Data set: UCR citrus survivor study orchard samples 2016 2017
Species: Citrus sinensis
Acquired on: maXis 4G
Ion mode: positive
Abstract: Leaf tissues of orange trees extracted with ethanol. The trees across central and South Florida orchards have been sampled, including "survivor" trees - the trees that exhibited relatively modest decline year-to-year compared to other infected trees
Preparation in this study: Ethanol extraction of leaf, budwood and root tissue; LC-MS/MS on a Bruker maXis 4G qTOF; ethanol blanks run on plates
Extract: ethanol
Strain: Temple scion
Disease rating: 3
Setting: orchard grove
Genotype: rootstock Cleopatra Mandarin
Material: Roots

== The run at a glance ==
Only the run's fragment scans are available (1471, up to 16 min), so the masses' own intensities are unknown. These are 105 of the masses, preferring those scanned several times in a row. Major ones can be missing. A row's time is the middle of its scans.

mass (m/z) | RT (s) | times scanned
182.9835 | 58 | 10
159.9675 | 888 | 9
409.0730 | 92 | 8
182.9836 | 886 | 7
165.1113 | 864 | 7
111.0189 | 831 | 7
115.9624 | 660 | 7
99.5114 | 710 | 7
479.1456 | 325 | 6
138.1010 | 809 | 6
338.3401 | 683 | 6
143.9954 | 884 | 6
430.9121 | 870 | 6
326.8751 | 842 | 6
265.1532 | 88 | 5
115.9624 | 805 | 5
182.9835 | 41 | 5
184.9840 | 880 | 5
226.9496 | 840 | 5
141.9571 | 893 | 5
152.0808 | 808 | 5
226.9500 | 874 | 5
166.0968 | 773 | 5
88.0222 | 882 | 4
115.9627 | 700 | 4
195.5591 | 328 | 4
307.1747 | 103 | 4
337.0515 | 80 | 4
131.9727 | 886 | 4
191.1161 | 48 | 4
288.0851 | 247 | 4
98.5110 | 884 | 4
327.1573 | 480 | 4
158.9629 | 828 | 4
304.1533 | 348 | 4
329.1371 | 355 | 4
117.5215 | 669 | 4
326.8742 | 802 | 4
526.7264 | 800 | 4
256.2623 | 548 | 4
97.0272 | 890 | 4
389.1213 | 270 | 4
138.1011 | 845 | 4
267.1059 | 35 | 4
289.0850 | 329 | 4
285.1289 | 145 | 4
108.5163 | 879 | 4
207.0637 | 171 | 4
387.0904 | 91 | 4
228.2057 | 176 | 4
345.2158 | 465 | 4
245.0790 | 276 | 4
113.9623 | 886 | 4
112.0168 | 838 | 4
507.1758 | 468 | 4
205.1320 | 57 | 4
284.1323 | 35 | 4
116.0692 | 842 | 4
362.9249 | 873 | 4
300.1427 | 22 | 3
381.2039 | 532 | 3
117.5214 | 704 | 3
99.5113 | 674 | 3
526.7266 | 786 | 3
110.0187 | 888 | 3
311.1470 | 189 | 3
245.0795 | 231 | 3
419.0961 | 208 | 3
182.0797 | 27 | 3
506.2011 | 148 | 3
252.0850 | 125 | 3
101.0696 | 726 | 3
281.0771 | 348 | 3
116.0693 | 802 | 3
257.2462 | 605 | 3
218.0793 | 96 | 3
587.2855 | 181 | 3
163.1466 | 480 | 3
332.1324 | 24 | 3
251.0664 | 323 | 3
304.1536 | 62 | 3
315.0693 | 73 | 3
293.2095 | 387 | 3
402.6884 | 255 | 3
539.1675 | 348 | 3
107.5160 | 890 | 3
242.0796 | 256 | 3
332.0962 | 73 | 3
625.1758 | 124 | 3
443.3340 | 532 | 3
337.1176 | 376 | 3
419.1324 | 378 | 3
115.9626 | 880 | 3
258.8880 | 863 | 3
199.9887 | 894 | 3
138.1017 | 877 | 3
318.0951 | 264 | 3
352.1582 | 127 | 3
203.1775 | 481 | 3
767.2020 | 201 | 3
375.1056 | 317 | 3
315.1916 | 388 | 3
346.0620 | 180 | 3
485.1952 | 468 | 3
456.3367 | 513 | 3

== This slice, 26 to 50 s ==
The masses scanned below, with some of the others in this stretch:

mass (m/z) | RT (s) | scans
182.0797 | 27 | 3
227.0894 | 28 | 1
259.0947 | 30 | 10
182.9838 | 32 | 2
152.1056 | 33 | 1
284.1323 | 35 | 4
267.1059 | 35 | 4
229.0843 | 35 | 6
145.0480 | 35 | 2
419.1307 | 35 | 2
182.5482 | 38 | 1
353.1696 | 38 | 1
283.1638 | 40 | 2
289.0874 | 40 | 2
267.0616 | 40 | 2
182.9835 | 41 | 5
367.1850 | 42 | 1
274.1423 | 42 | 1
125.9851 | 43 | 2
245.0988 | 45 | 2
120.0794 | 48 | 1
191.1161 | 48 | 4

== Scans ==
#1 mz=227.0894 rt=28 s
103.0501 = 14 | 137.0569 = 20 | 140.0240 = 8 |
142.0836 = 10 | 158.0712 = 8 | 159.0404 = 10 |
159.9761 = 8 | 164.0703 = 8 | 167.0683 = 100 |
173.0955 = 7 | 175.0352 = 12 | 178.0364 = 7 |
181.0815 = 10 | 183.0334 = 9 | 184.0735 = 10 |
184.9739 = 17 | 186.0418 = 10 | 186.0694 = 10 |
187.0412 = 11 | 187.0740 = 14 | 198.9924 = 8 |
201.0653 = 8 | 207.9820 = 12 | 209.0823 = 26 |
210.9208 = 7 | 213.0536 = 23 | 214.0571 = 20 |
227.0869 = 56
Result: Precursor loses C2H4O2 to 167.0683.

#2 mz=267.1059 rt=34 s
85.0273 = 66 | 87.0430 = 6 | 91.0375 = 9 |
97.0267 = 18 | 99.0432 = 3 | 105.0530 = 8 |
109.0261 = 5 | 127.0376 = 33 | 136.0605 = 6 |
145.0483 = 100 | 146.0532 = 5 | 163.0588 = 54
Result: Tentative composition C10H19O8+.
Annotated peaks:
m/z 163.0588 C6H11O5+
m/z 145.0483 C6H9O4+
m/z 127.0376 C6H7O3+
m/z 105.0530 C4H9O3+
m/z 91.0375 C3H7O3+
m/z 87.0430 C4H7O2+
m/z 85.0273 C4H5O2+

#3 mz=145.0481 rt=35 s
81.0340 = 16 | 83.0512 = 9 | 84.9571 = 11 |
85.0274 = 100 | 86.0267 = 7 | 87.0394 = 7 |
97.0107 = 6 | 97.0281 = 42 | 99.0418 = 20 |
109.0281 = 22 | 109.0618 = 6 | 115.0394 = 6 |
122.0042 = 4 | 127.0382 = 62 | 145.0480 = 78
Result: Composition C6H9O4+; not identified further.
Annotated peaks:
m/z 145.0480 C6H9O4+ precursor
m/z 127.0382 C6H7O3+ loss of H2O
m/z 115.0394 C5H7O3+ loss of CH2O
m/z 109.0281 C6H5O2+ loss of 2 H2O
m/z 97.0281 C5H5O2+ loss of CH4O2
m/z 85.0274 C4H5O2+ loss of C2H4O2
m/z 81.0340 C5H5O+ loss of CH2O2 + H2O

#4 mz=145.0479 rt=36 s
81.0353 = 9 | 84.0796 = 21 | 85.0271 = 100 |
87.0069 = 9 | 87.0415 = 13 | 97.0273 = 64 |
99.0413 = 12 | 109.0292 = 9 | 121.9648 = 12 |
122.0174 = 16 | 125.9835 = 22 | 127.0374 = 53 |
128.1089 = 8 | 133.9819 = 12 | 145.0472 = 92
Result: Precursor loses H2O to 127.0374, CH2O2 to 99.0413, C2H4O2 to 85.0271. By mass alone: 87.0069 C3H3O3+.

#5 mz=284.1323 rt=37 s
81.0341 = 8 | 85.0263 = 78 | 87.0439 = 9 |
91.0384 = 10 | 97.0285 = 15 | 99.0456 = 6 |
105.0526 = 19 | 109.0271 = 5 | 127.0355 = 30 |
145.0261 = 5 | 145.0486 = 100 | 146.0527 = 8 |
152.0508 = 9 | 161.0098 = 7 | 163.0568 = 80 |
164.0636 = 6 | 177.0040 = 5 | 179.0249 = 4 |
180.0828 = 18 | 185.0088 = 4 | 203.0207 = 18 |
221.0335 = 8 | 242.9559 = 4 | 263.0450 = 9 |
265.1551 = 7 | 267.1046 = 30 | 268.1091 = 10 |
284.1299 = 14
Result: Tentative composition C10H22NO8+. This scan alone may not settle the call. Much of the strong signal is not assigned to this ion.

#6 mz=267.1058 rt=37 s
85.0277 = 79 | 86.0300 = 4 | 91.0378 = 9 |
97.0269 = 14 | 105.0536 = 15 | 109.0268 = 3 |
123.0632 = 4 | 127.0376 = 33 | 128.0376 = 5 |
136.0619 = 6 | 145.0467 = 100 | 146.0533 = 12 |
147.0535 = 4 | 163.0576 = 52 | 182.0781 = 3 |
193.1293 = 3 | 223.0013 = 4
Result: Composition C10H19O8+; not identified further. This scan alone may not settle the call. Much of the strong signal is not assigned to this ion.

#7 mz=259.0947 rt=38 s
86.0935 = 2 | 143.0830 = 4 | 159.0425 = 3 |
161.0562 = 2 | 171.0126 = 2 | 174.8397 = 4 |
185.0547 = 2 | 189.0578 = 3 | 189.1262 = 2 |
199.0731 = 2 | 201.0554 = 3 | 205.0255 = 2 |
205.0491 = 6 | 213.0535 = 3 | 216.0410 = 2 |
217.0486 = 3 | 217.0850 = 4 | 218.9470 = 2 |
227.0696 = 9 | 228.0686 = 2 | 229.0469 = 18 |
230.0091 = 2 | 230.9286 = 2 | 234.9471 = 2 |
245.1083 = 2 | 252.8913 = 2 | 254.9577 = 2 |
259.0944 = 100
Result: Composition C15H15O4+; not identified further. This scan alone may not settle the call.

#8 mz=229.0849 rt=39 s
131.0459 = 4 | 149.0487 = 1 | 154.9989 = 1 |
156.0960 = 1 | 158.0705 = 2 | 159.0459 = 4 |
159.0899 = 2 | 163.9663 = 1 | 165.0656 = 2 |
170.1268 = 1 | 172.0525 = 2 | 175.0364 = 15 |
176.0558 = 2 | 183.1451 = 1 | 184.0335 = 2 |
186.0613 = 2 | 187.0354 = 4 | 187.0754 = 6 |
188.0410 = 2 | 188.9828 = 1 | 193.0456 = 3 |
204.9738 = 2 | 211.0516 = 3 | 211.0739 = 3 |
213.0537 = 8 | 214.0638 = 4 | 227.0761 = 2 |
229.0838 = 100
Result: Tentative composition C14H13O3+.

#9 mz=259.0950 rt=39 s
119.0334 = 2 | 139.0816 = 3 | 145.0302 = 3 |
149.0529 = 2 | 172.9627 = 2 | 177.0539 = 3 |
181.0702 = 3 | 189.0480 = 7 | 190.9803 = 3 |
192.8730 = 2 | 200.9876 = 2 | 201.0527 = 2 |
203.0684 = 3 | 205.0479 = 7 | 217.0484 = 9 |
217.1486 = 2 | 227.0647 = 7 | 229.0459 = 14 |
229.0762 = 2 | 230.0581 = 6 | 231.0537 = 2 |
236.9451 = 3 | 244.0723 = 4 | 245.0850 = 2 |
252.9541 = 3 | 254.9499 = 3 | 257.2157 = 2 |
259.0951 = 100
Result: Tentative composition C15H15O4+.

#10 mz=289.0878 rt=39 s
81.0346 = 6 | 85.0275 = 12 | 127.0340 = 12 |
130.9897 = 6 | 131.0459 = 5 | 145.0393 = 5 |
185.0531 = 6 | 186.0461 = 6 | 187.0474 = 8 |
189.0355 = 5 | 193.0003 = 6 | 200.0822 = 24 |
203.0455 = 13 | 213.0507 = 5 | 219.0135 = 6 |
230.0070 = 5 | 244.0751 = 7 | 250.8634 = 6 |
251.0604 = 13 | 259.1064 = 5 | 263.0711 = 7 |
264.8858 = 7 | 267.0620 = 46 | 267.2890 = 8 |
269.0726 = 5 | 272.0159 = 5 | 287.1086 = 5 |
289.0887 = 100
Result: Composition C10H18NaO8+; not identified further. This scan alone may not settle the call.

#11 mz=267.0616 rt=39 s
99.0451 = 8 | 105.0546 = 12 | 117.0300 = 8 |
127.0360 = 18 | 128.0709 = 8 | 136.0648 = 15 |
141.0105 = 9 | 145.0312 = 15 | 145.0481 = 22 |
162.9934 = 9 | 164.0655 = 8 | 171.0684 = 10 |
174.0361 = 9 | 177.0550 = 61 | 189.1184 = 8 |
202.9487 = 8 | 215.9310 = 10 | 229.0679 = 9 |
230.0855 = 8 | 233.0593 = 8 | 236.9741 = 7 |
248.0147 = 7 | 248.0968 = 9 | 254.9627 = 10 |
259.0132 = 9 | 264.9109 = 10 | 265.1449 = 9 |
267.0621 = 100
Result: By mass alone: 105.0546 C4H9O3+, 99.0451 C5H7O2+.

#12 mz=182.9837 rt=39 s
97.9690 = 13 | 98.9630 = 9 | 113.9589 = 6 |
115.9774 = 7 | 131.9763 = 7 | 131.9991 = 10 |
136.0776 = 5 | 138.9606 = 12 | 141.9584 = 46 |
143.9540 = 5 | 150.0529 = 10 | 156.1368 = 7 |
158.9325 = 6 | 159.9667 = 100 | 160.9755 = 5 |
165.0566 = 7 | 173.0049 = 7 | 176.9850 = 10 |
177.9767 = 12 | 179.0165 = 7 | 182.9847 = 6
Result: Likely inorganic or metal-containing ion.

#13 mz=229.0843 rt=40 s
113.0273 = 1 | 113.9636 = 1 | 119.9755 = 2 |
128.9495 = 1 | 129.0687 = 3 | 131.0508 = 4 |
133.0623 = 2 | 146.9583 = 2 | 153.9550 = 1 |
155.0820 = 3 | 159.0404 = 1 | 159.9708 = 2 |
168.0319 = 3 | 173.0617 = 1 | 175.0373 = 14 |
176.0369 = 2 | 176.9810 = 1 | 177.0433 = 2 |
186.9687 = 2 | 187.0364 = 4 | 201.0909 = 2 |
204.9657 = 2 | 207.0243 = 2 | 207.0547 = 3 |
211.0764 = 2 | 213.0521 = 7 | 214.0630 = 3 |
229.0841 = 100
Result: Tentative composition C14H13O3+.

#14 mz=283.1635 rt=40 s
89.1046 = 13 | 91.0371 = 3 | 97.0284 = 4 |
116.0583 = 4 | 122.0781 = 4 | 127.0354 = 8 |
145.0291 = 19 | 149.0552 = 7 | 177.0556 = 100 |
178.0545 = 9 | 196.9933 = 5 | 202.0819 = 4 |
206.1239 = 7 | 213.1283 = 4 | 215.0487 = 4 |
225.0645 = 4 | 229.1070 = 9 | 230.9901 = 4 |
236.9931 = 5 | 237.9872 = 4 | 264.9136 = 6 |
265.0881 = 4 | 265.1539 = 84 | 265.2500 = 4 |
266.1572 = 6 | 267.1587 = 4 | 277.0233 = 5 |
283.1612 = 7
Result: Precursor loses H2O to 265.1539. Formula candidates: C14H23N2O4+, score 0.59. If right, neutral C14H22N2O4, [M+H]+. If C14H23N2O4+: assigned product ions: 265.1539 C14H21N2O3+, 149.0552 C4H9N2O4+, 145.0291 C9H5O2+, 97.0284 C5H5O2+.

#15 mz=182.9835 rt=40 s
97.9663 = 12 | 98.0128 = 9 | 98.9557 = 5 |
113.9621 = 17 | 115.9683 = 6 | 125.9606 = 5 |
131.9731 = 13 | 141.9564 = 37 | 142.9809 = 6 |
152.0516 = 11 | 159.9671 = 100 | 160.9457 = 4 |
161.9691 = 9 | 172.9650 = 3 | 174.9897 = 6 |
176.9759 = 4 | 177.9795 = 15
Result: Likely inorganic or metal-containing ion.

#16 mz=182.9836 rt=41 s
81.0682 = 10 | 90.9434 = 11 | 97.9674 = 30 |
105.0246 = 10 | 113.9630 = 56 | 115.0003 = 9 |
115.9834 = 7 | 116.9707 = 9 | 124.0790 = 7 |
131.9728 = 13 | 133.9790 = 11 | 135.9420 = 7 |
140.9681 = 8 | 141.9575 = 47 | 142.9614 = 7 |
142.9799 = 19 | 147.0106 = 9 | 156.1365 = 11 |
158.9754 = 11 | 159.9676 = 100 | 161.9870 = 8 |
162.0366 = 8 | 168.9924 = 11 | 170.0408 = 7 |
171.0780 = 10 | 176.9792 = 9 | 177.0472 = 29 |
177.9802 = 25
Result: Likely inorganic or metal-containing ion.

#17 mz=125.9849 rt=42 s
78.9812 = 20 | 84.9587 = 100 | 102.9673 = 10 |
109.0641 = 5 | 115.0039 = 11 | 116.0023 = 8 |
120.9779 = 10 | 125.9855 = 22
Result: Likely calcium adduct ion: CaC3H4NO2+.

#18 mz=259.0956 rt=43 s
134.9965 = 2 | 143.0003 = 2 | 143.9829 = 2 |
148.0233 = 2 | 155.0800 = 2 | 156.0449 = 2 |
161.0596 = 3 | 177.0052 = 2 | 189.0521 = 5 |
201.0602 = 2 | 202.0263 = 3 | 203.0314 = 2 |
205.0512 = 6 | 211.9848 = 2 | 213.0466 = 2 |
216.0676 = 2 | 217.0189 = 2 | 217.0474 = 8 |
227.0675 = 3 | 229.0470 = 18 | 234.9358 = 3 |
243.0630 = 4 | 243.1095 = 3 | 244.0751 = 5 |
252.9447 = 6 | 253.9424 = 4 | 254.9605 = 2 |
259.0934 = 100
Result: Precursor loses C3H6 to 217.0474, C4H8 to 203.0314.

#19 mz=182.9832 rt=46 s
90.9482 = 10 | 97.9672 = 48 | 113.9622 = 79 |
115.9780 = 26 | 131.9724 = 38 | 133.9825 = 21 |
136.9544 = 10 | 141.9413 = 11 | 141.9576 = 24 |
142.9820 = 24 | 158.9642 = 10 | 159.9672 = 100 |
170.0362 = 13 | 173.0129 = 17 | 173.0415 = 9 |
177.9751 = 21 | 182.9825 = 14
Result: Likely inorganic or metal-containing ion.

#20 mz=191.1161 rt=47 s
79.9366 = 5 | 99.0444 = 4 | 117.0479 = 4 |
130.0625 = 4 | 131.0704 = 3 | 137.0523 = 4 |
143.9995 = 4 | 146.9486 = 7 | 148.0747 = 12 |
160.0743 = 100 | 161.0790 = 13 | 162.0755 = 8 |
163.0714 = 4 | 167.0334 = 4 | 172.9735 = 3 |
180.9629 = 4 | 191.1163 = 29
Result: Likely formula C11H14N2O ([M+H]+, ion C11H15N2O+). Likely class: Indoles and derivatives. This scan alone may not settle the call.
Annotated peaks:
m/z 191.1163 C11H15N2O+ precursor
m/z 160.0743 C10H10NO+ loss of CH5N
m/z 148.0747 C9H10NO+ loss of C2H5N
Candidates for C11H14N2O [M+H]+, with the chance of each:
N-Methylserotonin, CNCCc1c[nH]c2ccc(O)cc12 (0.22)
Norpsilocin, CNCCc1c[nH]c2cccc(O)c12 (0.06)
alline, CN1CCC2(O)c3ccccc3NC12 (0.04)
other (0.68)

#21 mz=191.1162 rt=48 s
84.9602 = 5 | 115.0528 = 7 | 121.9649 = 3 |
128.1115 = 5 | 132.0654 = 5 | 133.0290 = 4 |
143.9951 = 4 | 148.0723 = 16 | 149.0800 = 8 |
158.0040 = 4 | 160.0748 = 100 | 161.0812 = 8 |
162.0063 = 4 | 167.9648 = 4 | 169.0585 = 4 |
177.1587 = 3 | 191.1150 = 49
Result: Likely formula C11H14N2O ([M+H]+, ion C11H15N2O+). Likely class: Indoles and derivatives. This scan alone may not settle the call.
Annotated peaks:
m/z 160.0748 C10H10NO+ loss of CH5N
m/z 115.0528 C9H7+ loss of C2H8N2O
Candidates for C11H14N2O [M+H]+, with the chance of each:
N-Methylserotonin, CNCCc1c[nH]c2ccc(O)cc12 (0.20)
Norpsilocin, CNCCc1c[nH]c2cccc(O)c12 (0.06)
alline, CN1CCC2(O)c3ccccc3NC12 (0.04)
other (0.70)

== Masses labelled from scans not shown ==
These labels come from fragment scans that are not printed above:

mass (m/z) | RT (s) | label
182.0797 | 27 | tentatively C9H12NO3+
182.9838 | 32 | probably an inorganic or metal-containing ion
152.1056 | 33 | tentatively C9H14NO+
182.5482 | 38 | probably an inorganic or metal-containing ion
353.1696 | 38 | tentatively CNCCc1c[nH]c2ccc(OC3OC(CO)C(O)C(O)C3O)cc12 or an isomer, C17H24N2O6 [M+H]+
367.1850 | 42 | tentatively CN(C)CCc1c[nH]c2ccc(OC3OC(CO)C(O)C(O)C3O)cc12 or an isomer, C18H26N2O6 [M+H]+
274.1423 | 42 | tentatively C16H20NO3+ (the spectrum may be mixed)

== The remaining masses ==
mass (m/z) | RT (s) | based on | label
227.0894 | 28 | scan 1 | not assigned
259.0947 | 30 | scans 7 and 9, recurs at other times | probably C15H15O4+ (perhaps background, or a peak's tail)
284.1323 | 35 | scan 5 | tentatively C10H22NO8+ (the spectrum may be mixed)
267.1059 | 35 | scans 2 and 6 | tentatively C10H19O8+
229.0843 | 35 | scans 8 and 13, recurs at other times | tentatively C14H13O3+ (perhaps background, or a peak's tail)
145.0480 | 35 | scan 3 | C6H9O4+
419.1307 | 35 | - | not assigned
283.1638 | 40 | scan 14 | not assigned
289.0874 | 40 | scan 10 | probably C10H18NaO8+
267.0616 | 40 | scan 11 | not assigned
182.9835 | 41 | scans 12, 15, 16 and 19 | probably an inorganic or metal-containing ion
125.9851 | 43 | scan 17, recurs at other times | probably a calcium adduct ion (perhaps background, or a peak's tail)
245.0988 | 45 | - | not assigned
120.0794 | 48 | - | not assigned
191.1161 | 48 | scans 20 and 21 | probably C11H14N2O [M+H]+